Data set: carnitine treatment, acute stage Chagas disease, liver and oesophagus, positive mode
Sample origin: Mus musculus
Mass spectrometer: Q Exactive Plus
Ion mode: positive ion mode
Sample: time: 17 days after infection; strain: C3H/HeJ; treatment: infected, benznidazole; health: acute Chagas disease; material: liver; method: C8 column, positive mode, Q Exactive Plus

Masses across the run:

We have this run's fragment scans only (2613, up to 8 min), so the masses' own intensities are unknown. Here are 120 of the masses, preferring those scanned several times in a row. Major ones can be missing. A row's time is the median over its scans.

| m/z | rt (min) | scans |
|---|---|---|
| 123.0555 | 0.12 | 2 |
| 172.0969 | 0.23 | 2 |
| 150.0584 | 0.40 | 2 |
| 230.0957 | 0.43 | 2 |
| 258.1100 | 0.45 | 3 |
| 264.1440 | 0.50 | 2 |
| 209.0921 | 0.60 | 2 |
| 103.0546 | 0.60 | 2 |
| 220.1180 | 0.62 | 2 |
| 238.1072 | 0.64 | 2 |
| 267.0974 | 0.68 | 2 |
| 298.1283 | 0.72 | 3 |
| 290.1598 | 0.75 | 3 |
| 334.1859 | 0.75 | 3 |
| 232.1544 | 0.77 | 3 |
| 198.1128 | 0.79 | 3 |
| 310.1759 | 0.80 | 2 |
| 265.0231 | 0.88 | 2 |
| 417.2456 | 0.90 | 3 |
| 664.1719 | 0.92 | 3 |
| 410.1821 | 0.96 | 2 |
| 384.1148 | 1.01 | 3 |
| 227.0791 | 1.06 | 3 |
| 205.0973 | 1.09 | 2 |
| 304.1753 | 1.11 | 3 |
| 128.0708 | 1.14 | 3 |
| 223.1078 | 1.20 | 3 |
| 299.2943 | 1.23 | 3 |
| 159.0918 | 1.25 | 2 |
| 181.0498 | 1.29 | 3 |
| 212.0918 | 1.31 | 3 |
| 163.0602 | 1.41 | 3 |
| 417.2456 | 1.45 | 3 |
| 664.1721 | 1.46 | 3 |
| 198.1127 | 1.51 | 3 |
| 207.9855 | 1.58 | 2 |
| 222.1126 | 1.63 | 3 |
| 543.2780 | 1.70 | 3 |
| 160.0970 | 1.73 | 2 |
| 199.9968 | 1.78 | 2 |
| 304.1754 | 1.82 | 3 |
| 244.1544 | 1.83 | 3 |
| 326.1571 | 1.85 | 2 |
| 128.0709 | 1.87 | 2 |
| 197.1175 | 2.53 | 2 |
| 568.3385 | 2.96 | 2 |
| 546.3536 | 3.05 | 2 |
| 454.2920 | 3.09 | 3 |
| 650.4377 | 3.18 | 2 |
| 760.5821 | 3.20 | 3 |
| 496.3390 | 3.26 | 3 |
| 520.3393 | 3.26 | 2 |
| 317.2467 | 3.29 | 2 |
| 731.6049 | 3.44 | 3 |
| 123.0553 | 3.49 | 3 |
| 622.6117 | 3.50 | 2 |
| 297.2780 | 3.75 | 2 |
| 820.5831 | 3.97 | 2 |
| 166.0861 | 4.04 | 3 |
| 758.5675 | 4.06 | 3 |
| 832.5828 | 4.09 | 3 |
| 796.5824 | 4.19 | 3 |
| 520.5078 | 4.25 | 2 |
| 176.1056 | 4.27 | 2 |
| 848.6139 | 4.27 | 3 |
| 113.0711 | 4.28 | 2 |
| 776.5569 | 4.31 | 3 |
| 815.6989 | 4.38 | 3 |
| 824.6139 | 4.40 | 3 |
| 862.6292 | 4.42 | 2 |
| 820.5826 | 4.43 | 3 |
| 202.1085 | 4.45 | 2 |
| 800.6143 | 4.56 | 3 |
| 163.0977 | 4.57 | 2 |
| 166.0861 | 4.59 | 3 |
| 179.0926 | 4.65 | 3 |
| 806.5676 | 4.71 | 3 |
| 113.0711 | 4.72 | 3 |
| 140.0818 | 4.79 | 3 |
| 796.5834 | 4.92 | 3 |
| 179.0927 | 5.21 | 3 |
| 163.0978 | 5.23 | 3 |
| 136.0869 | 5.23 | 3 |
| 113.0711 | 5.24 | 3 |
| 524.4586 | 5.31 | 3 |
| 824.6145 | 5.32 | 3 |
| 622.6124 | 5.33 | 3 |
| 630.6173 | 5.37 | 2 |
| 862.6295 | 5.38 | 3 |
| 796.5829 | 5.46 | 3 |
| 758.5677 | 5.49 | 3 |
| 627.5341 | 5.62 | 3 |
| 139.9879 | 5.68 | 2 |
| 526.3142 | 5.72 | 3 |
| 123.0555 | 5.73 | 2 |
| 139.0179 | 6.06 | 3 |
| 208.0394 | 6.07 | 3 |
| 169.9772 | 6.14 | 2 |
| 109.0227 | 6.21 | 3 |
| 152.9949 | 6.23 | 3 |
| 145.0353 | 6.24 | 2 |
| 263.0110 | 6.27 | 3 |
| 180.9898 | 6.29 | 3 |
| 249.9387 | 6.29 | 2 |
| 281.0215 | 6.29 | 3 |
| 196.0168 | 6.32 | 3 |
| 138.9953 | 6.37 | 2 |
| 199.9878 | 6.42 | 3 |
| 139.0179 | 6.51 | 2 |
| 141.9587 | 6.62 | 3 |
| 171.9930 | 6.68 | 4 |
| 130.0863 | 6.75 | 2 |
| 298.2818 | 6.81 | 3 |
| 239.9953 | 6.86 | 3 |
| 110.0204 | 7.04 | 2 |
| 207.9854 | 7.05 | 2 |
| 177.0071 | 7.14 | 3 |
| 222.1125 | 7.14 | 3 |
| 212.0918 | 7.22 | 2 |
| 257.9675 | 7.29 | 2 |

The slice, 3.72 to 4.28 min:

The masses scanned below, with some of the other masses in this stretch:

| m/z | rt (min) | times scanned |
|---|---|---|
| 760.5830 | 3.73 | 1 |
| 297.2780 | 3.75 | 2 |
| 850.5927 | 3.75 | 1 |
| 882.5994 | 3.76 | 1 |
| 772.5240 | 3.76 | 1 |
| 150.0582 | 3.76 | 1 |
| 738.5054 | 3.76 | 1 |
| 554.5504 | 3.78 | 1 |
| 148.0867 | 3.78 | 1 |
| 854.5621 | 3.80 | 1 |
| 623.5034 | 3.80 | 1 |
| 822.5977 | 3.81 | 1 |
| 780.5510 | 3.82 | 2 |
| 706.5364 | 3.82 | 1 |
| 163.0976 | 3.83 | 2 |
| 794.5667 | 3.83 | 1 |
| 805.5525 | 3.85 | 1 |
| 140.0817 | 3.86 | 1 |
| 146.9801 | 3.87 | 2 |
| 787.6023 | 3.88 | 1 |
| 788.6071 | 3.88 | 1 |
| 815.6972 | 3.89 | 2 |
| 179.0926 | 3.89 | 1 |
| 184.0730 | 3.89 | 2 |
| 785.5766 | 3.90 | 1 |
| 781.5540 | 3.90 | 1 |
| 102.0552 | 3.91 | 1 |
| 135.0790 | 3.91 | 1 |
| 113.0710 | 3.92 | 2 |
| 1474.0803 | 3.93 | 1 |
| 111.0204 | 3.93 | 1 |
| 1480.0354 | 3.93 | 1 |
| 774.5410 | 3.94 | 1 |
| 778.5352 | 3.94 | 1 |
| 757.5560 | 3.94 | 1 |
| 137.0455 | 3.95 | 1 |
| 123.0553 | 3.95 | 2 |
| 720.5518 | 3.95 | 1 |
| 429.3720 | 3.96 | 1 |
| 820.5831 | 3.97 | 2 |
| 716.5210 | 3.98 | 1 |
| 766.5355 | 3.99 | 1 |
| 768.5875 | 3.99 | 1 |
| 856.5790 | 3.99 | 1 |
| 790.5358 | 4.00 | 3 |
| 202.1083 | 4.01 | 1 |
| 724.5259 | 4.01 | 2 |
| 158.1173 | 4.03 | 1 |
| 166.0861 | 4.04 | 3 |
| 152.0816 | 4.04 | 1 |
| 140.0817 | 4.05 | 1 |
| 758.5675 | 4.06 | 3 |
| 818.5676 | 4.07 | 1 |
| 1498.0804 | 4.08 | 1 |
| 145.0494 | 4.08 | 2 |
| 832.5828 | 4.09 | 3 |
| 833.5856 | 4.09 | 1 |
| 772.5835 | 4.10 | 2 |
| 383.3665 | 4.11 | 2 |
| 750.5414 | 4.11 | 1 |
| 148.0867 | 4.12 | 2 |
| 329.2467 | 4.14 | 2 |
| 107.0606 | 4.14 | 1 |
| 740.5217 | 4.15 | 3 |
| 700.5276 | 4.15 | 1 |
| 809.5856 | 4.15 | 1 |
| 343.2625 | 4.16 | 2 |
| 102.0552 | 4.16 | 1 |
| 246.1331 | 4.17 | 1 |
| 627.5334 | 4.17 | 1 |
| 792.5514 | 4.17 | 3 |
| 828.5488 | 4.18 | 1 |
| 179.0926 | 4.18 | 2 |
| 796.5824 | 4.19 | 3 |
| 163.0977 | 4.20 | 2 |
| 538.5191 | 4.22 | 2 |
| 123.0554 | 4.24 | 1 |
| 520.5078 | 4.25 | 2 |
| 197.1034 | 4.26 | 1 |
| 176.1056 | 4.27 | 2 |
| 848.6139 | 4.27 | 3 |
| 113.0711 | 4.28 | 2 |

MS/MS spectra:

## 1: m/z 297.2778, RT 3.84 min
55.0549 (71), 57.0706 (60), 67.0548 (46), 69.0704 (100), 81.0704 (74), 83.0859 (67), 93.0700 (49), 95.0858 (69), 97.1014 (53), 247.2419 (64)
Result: Tentatively the lipid FA 18:1 methyl ester (C19H36O2, [M+H]+). (p = 0.64).
Annotated peaks: 55.0549: C4H7+ | 57.0706: C4H9+ | 67.0548: C5H7+ | 69.0704: C5H9+ | 81.0704: C6H9+ | 83.0859: C6H11+ | 93.0700: C7H9+ | 95.0858: C7H11+ | 97.1014: C7H13+ | 247.2419: C18H31+

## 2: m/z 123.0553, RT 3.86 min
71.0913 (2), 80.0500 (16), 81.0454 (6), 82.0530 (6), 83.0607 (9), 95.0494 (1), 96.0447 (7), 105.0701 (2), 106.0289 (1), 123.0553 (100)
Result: [M+H]+ of C6H6N2O, probably Nicotinamide, NC(=O)c1cccnc1. (p = 0.86).
Chance of each structure for C6H6N2O [M+H]+: Nicotinamide, NC(=O)c1cccnc1 0.86 | something else 0.14
Annotated peaks: 80.0500: C5H6N+ | 81.0454: C4H5N2+ | 96.0447: C5H6NO+ | 106.0289: C6H4NO+ | 123.0553: C6H7N2O+ precursor

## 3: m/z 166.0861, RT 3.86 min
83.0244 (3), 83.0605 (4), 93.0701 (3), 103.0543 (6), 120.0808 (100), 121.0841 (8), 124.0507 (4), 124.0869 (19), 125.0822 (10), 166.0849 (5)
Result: [M+H]+ of C9H11NO2, probably Phenylalanine, NC(Cc1ccccc1)C(=O)O. (p = 0.89).
Chance of each structure for C9H11NO2 [M+H]+: Phenylalanine, NC(Cc1ccccc1)C(=O)O 0.89 | something else 0.11
Annotated peaks: 103.0543: C8H7+ | 120.0808: C8H10N+ phenylalanine immonium | 166.0849: C9H12NO2+ precursor

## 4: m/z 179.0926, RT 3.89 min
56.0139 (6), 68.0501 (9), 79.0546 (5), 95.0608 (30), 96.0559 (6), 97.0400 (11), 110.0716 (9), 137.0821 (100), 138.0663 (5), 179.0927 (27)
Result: Ion formula probably C8H11N4O+. (p = 0.57).
Chance of each structure for C8H10N4O [M+H]+: 5-methyl-3-[(5-methylpyrazol-1-yl)methyl]-1,2,4-oxadiazole, Cc1nc(Cn2nccc2C)no1 0.08 | 5-methyl-3-[(4-methylpyrazol-1-yl)methyl]-1,2,4-oxadiazole, Cc1cnn(Cc2noc(C)n2)c1 0.06 | 5-methyl-3-[(3-methylpyrazol-1-yl)methyl]-1,2,4-oxadiazole, Cc1ccn(Cc2noc(C)n2)n1 0.06 | something else 0.80
Annotated peaks: 56.0139: C2H2NO+ | 68.0501: C4H6N+ | 79.0546: C6H7+ | 95.0608: C5H7N2+ | 96.0559: C4H6N3+ | 97.0400: C4H5N2O+ | 110.0716: C5H8N3+ | 137.0821: C6H9N4+ | 138.0663: C6H8N3O+ | 179.0927: C8H11N4O+ precursor

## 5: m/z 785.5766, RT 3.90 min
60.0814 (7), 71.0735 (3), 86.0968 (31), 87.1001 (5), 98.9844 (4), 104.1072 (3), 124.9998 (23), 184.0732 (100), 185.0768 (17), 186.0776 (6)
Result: Small ions: 86.0968 C5H12N+, 60.0814 C3H10N+. No formula scored well. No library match.

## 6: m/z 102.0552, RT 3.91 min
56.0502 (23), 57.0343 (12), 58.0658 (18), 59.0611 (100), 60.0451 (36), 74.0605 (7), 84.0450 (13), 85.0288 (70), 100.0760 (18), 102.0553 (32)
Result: Ion C4H8NO2+, likely [M+H]+ of C4H7NO2; structure open. (p = 0.72).
Chance of each structure for C4H7NO2 [M+H]+: Acetoacetamide, CC(=O)CC(N)=O 0.36 | something else 0.64
Annotated peaks: 56.0502: C3H6N+ | 57.0343: C3H5O+ | 58.0658: C3H8N+ | 60.0451: C2H6NO+ | 74.0605: C3H8NO+ | 84.0450: C4H6NO+ | 85.0288: C4H5O2+ | 102.0553: C4H8NO2+ precursor

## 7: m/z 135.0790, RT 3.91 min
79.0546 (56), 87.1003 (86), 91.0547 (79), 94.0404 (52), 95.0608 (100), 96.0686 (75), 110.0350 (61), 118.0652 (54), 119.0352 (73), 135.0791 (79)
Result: Small ions: 95.0608 C5H7N2+, 91.0547 C7H7+, 79.0546 C6H7+. Commonly read as 91.0547 (benzyl or tropylium), though other structures fit. No formula scored well. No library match.

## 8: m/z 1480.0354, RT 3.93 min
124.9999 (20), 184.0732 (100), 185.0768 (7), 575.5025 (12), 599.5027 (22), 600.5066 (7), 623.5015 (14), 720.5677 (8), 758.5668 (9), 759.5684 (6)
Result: Lipid PE 36:4 (C41H74NO8P, [2M+H]+); chains and positions are not fixed. This ion alone may not settle the call. (p = 0.90).
Annotated peaks: 124.9999: C2H6O4P+ | 184.0732: C5H15NO4P+

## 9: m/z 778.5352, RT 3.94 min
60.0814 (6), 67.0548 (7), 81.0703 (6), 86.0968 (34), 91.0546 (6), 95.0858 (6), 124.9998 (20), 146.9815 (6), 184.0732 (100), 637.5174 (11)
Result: Ion formula C42H78NNaO8P+; adduct and structure open. This ion alone may not settle the call. (p = 0.96).
Annotated peaks: 60.0814: C3H10N+ | 67.0548: C5H7+ | 81.0703: C6H9+ | 86.0968: C5H12N+ | 91.0546: C7H7+ | 95.0858: C7H11+ | 146.9815: C2H5NaO4P+ | 637.5174: C40H70NaO4+

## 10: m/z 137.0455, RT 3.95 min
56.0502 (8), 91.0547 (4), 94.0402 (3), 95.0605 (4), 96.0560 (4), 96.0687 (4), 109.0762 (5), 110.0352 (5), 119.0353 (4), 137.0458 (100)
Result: Ion C5H5N4O+, likely [M+H]+ of C5H4N4O; structure open.

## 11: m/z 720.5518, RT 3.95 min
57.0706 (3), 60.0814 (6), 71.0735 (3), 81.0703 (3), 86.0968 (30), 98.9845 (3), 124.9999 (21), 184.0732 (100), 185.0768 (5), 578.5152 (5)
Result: Lipid: PC 31:0 (C39H78NO8P, [M+H]+).
Annotated peaks: 60.0814: C3H10N+ | 86.0968: C5H12N+ | 124.9999: C2H6O4P+ | 184.0732: C5H15NO4P+ | 578.5152: C36H68NO4+

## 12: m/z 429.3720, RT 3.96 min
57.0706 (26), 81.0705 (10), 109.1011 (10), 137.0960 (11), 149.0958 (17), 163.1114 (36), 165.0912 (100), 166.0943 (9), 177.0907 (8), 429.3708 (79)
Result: Ion formula C29H49O2+; adduct and structure open. (p = 0.98).
Annotated peaks: 57.0706: C4H9+ | 81.0705: C6H9+ | 109.1011: C8H13+ | 137.0960: C9H13O+ | 149.0958: C10H13O+ | 163.1114: C11H15O+ | 165.0912: C10H13O2+ | 177.0907: C11H13O2+ | 429.3708: C29H49O2+ precursor

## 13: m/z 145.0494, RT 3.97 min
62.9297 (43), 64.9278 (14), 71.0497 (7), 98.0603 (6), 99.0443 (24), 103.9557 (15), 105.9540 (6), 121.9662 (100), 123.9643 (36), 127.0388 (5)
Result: Ion formula C6H9O4+; adduct and structure open. Some main peaks are unassigned, so the spectrum may be mixed.

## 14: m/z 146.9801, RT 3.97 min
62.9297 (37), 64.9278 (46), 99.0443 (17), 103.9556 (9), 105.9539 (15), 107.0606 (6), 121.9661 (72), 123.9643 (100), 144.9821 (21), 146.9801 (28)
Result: Likely inorganic or metal-containing ion. (p = 0.80)

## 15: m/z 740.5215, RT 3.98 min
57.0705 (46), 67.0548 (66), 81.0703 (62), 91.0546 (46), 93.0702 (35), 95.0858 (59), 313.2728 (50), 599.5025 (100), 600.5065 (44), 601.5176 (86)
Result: phosphatidylethanolamine; PE 36:4; C41H74NO8P; [M+H]+. Only the total of carbons and double bonds is known.
Annotated peaks: 57.0705: C4H9+ | 67.0548: C5H7+ | 81.0703: C6H9+ | 91.0546: C7H7+ | 93.0702: C7H9+ | 95.0858: C7H11+ | 313.2728: C19H37O3+ | 599.5025: C39H67O4+ | 601.5176: C39H69O4+

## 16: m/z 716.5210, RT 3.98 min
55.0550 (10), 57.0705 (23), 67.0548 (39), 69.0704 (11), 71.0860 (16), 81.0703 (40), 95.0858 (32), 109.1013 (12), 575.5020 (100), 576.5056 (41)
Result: Lipid: PE 34:2 (C39H74NO8P, [M+H]+).
Annotated peaks: 55.0550: C4H7+ | 57.0705: C4H9+ | 67.0548: C5H7+ | 69.0704: C5H9+ | 71.0860: C5H11+ | 81.0703: C6H9+ | 95.0858: C7H11+ | 109.1013: C8H13+ | 575.5020: C37H67O4+

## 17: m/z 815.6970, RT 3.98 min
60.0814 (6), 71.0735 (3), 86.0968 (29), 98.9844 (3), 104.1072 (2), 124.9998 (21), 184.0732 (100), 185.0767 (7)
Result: SM 42:1;O2, C47H95N2O6P, [M+H]+; sphingomyelin by its class-specific fragments.
Annotated peaks: 60.0814: C3H10N+ | 86.0968: C5H12N+ | 124.9998: C2H6O4P+ | 184.0732: C5H15NO4P+

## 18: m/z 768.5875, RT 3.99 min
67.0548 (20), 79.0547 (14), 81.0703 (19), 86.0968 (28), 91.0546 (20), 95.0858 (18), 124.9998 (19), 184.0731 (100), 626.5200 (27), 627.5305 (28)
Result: Lipid: PC O-36:4 (C44H82NO7P, [M+H]+). Only the total of carbons and double bonds is known.
Annotated peaks: 67.0548: C5H7+ | 79.0547: C6H7+ | 81.0703: C6H9+ | 86.0968: C5H12N+ | 91.0546: C7H7+ | 95.0858: C7H11+ | 124.9998: C2H6O4P+ | 184.0731: C5H15NO4P+

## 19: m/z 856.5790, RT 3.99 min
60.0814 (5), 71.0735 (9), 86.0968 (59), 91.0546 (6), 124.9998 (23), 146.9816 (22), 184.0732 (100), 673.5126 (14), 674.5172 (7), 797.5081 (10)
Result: Ion formula C48H84NNaO8P+; adduct and structure open. (p = 0.92).
Annotated peaks: 60.0814: C3H10N+ | 86.0968: C5H12N+ | 91.0546: C7H7+ | 146.9816: C2H5NaO4P+ | 797.5081: C45H75NaO8P+

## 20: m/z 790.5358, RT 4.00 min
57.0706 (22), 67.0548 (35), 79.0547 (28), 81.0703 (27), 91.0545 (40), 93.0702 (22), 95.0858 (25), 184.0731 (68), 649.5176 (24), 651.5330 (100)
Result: Ion formula probably C45H77NO8P+. (p = 0.58).
Annotated peaks: 57.0706: C4H9+ | 67.0548: C5H7+ | 79.0547: C6H7+ | 81.0703: C6H9+ | 91.0545: C7H7+ | 93.0702: C7H9+ | 95.0858: C7H11+ | 184.0731: C5H15NO4P+ | 651.5330: C43H71O4+

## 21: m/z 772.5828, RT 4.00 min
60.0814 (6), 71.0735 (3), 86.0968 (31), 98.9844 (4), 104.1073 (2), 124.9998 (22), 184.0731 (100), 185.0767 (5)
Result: Ion formula C43H83NO8P+; adduct and structure open. (p = 0.99).
Annotated peaks: 60.0814: C3H10N+ | 86.0968: C5H12N+ | 124.9998: C2H6O4P+ | 184.0731: C5H15NO4P+

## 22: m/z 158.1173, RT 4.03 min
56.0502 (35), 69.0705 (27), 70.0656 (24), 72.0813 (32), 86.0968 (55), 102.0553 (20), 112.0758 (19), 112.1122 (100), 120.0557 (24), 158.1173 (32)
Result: Ion C8H16NO2+, likely [M+H]+ of C8H15NO2; structure open. (p = 0.84).
Chance of each structure for C8H15NO2 [M+H]+: 2-(ethenylamino)-4-methylpentanoic acid, C=CNC(CC(C)C)C(=O)O 0.12 | 2-methyl-4-(2-methylpropyl)-1,3-oxazolidin-5-one, CC(C)CC1NC(C)OC1=O 0.04 | something else 0.84
Annotated peaks: 56.0502: C3H6N+ | 69.0705: C5H9+ | 70.0656: C4H8N+ | 72.0813: C4H10N+ | 86.0968: C5H12N+ | 102.0553: C4H8NO2+ | 112.0758: C6H10NO+ | 112.1122: C7H14N+ | 158.1173: C8H16NO2+ precursor

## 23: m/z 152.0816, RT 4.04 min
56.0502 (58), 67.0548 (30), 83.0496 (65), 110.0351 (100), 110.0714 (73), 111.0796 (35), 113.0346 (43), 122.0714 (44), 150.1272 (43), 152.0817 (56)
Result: Ion formula C7H10N3O+; adduct and structure open. (p = 0.98).
Annotated peaks: 56.0502: C3H6N+ | 67.0548: C5H7+ | 83.0496: C5H7O+ | 110.0351: C4H4N3O+ | 110.0714: C5H8N3+ | 122.0714: C6H8N3+ | 152.0817: C7H10N3O+ precursor

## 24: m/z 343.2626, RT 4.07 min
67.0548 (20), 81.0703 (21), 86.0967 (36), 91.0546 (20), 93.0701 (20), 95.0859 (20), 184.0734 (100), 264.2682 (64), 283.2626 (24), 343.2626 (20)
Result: Small ions: 95.0859 C7H11+, 93.0701 C7H9+, 91.0546 C7H7+, 86.0967 C5H12N+, 81.0703 C6H9+, 67.0548 C5H7+. Commonly read as 91.0546 (benzyl or tropylium), though other structures fit. No formula scored well. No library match.

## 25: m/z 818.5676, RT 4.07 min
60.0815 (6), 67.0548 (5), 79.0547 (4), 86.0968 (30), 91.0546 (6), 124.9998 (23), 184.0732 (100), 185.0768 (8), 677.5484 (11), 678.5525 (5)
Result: Ion formula C45H82NNaO8P+; adduct and structure open. (p = 0.91). Likely class: Glycerophospholipids. This ion alone may not settle the call.
Annotated peaks: 60.0815: C3H10N+ | 67.0548: C5H7+ | 79.0547: C6H7+ | 86.0968: C5H12N+ | 91.0546: C7H7+ | 677.5484: C43H74NaO4+

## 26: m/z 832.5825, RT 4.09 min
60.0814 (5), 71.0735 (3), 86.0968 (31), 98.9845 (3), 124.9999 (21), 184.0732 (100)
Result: Lipid: PC 40:7 (C48H82NO8P, [M+H]+).
Annotated peaks: 60.0814: C3H10N+ | 86.0968: C5H12N+ | 124.9999: C2H6O4P+ | 184.0732: C5H15NO4P+

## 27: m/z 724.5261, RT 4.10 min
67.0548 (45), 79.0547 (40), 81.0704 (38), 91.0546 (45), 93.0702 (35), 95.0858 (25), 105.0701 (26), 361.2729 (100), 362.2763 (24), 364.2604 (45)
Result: Ion formula C41H75NO7P+; adduct and structure open. (p = 1.00). Likely class: Glycerophospholipids.
Annotated peaks: 67.0548: C5H7+ | 79.0547: C6H7+ | 81.0704: C6H9+ | 91.0546: C7H7+ | 93.0702: C7H9+ | 95.0858: C7H11+ | 105.0701: C8H9+ | 361.2729: C23H37O3+ | 364.2604: C18H39NO4P+

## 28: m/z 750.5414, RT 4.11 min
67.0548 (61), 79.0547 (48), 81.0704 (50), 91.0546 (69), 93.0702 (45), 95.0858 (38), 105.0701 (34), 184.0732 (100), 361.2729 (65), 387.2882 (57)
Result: Ion formula C43H77NO7P+; adduct and structure open. (p = 0.96).
Annotated peaks: 67.0548: C5H7+ | 79.0547: C6H7+ | 81.0704: C6H9+ | 91.0546: C7H7+ | 93.0702: C7H9+ | 95.0858: C7H11+ | 105.0701: C8H9+ | 184.0732: C5H15NO4P+ | 361.2729: C23H37O3+ | 387.2882: C25H39O3+

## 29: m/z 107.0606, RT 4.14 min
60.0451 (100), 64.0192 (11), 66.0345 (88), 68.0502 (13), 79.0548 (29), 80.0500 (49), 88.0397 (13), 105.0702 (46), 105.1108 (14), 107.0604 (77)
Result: Ion formula C6H7N2+; adduct and structure open. May be an in-source fragment.

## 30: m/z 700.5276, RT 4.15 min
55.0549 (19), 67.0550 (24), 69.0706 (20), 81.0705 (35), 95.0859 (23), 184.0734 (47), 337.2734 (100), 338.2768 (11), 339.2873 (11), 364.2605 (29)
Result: Ion formula C39H75NO7P+; adduct and structure open. (p = 1.00).
Annotated peaks: 55.0549: C4H7+ | 67.0550: C5H7+ | 69.0706: C5H9+ | 81.0705: C6H9+ | 95.0859: C7H11+ | 184.0734: C5H15NO4P+ | 337.2734: C21H37O3+ | 364.2605: C18H39NO4P+

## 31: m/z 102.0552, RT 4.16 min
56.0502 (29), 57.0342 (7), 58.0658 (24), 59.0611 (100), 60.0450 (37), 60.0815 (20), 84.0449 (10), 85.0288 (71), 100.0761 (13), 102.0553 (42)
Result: Ion C4H8NO2+, likely [M+H]+ of C4H7NO2; structure open. (p = 0.72).
Chance of each structure for C4H7NO2 [M+H]+: Acetoacetamide, CC(=O)CC(N)=O 0.19 | something else 0.81
Annotated peaks: 56.0502: C3H6N+ | 57.0342: C3H5O+ | 58.0658: C3H8N+ | 60.0450: C2H6NO+ | 84.0449: C4H6NO+ | 85.0288: C4H5O2+ | 102.0553: C4H8NO2+ precursor

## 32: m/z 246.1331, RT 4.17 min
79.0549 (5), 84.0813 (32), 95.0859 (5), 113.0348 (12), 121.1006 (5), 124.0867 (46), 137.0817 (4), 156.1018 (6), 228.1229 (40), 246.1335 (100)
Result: Ion formula probably C11H20NO5+. The call may need more than this one scan. (p = 0.78).
Annotated peaks: 79.0549: C6H7+ | 84.0813: C5H10N+ | 95.0859: C7H11+ | 121.1006: C9H13+ | 137.0817: C5H13O4+ | 156.1018: C8H14NO2+ | 228.1229: C11H18NO4+ | 246.1335: C11H20NO5+ precursor

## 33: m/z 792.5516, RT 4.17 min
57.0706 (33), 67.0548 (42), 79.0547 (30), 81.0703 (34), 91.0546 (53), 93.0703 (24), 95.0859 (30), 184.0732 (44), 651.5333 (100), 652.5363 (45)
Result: Ion formula C45H79NO8P+; adduct and structure open. (p = 0.99).
Annotated peaks: 57.0706: C4H9+ | 67.0548: C5H7+ | 79.0547: C6H7+ | 81.0703: C6H9+ | 91.0546: C7H7+ | 93.0703: C7H9+ | 95.0859: C7H11+ | 184.0732: C5H15NO4P+

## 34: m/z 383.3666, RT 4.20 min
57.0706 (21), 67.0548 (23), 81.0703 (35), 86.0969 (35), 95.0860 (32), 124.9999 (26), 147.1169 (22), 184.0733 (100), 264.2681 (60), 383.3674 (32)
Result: Small ions: 147.1169 C11H15+, 95.0860 C7H11+, 86.0969 C5H12N+, 81.0703 C6H9+, 67.0548 C5H7+, 57.0706 C4H9+. No formula scored well. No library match.

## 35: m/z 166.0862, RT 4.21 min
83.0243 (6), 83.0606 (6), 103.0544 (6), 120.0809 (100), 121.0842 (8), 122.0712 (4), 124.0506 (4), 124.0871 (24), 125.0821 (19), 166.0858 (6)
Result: [M+H]+ of C9H11NO2, probably Phenylalanine, NC(Cc1ccccc1)C(=O)O. (p = 0.88).
Chance of each structure for C9H11NO2 [M+H]+: Phenylalanine, NC(Cc1ccccc1)C(=O)O 0.88 | something else 0.12
Annotated peaks: 103.0544: C8H7+ | 120.0809: C8H10N+ phenylalanine immonium | 166.0858: C9H12NO2+ precursor

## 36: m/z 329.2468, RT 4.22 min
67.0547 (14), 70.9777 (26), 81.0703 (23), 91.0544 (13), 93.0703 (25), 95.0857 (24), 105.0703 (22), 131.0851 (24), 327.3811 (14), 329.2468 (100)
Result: Ion formula C22H33O2+; adduct and structure open. (p = 1.00).
Annotated peaks: 67.0547: C5H7+ | 81.0703: C6H9+ | 91.0544: C7H7+ | 93.0703: C7H9+ | 95.0857: C7H11+ | 105.0703: C8H9+ | 131.0851: C10H11+ | 329.2468: C22H33O2+ precursor

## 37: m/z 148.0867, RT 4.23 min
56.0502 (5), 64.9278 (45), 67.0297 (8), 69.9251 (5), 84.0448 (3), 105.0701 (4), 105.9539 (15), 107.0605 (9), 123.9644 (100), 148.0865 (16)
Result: Ion formula probably C8H10N3+. Some main peaks are unassigned, so the spectrum may be mixed.

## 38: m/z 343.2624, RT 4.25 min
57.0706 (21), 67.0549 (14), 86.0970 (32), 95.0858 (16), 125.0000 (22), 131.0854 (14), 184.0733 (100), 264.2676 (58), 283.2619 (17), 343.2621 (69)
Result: Small ions: 131.0854 C10H11+, 95.0858 C7H11+, 86.0970 C5H12N+, 67.0549 C5H7+, 57.0706 C4H9+. No formula scored well. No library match.

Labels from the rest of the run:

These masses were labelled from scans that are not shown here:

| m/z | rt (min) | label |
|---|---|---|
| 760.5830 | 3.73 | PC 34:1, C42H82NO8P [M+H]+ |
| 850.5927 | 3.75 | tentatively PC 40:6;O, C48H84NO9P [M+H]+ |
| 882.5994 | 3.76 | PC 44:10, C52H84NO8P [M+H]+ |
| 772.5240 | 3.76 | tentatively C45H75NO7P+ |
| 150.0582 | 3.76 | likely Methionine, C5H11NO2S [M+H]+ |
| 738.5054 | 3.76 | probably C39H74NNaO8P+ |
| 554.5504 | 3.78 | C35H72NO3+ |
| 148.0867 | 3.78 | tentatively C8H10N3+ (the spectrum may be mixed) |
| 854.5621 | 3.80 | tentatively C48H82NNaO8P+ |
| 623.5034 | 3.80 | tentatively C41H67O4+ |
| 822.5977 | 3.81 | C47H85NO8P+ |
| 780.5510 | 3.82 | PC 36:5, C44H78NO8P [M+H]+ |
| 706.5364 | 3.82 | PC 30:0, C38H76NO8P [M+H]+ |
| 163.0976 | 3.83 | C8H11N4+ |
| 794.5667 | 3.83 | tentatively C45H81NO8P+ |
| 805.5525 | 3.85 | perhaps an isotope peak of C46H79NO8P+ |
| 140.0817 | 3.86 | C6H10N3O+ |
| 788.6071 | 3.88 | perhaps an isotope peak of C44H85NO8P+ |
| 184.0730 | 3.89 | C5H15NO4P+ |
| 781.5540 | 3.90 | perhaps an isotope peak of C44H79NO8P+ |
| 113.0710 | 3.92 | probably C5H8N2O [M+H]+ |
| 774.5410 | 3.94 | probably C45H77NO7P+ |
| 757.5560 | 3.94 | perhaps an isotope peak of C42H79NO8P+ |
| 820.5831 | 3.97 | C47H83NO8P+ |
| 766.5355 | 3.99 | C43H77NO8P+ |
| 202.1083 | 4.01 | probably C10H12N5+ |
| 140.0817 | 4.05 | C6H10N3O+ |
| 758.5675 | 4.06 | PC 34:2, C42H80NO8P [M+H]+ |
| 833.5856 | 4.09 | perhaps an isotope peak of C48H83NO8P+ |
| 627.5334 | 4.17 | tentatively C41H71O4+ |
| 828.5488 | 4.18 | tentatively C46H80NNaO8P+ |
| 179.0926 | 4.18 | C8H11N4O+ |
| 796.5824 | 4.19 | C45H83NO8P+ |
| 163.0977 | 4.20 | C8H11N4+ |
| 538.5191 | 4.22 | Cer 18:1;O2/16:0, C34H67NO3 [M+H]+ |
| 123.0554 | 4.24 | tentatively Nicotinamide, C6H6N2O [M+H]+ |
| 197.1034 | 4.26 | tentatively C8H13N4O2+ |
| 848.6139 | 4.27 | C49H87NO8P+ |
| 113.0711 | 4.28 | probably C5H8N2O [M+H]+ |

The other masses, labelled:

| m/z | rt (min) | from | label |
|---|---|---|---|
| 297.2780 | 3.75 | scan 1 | tentatively FA 18:1 methyl ester, C19H36O2 [M+H]+ |
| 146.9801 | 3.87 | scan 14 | probably an inorganic or metal-containing ion |
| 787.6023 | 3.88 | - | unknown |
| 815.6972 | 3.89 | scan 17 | SM 42:1;O2, C47H95N2O6P [M+H]+ |
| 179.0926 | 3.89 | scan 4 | tentatively C8H11N4O+ |
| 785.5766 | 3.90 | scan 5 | unknown |
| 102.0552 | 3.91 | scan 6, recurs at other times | probably C4H7NO2 [M+H]+ (perhaps background, or a peak's tail) |
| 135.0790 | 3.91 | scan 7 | unknown |
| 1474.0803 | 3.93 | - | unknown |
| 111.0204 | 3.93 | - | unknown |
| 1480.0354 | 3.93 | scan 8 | likely PE 36:4, C41H74NO8P [2M+H]+ |
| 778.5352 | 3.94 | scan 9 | probably C42H78NNaO8P+ |
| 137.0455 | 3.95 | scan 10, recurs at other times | probably C5H4N4O [M+H]+ (perhaps background, or a peak's tail) |
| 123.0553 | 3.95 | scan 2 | likely Nicotinamide, C6H6N2O [M+H]+ |
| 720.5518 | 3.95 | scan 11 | PC 31:0, C39H78NO8P [M+H]+ |
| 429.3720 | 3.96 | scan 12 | C29H49O2+ |
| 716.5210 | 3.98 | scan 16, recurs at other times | PE 34:2, C39H74NO8P [M+H]+ (perhaps background, or a peak's tail) |
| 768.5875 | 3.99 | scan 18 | PC O-36:4, C44H82NO7P [M+H]+ |
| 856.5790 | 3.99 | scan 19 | C48H84NNaO8P+ |
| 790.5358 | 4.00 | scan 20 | tentatively C45H77NO8P+ |
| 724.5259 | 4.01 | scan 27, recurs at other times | C41H75NO7P+ (perhaps background, or a peak's tail) |
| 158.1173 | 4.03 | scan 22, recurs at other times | probably C8H15NO2 [M+H]+ (perhaps background, or a peak's tail) |
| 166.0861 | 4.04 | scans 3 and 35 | likely Phenylalanine, C9H11NO2 [M+H]+ |
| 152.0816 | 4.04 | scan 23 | C7H10N3O+ |
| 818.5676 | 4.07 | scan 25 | probably C45H82NNaO8P+ |
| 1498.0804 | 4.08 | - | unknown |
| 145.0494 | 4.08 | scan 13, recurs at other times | probably C6H9O4+ (the spectrum may be mixed) (perhaps background, or a peak's tail) |
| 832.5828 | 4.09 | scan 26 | PC 40:7, C48H82NO8P [M+H]+ |
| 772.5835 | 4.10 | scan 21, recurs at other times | C43H83NO8P+ (perhaps background, or a peak's tail) |
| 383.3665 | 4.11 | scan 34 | unknown |
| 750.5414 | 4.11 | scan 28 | C43H77NO7P+ |
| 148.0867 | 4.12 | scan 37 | tentatively C8H10N3+ (the spectrum may be mixed) |
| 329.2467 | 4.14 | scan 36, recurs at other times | C22H33O2+ (perhaps background, or a peak's tail) |
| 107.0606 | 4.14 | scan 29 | probably C6H7N2+ |
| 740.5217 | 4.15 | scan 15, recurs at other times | PE 36:4, C41H74NO8P [M+H]+ (perhaps background, or a peak's tail) |
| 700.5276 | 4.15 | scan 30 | C39H75NO7P+ |
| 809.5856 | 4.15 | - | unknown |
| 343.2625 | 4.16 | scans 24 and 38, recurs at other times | unknown (perhaps background, or a peak's tail) |
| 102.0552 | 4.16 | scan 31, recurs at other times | probably C4H7NO2 [M+H]+ (perhaps background, or a peak's tail) |
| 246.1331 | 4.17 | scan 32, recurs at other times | tentatively C11H20NO5+ (perhaps background, or a peak's tail) |
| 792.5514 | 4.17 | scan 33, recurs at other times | C45H79NO8P+ (perhaps background, or a peak's tail) |
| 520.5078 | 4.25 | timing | probably [M+H-H2O]+ of the molecule that gives 538.5191 (Cer 18:1;O2/16:0) |
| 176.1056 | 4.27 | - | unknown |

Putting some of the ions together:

- At 4.22 min, 2 masses probably come from one molecule, Cer 18:1;O2/16:0 (C34H67NO3): 538.5191 [M+H]+ and 520.5078 [M+H-H2O]+.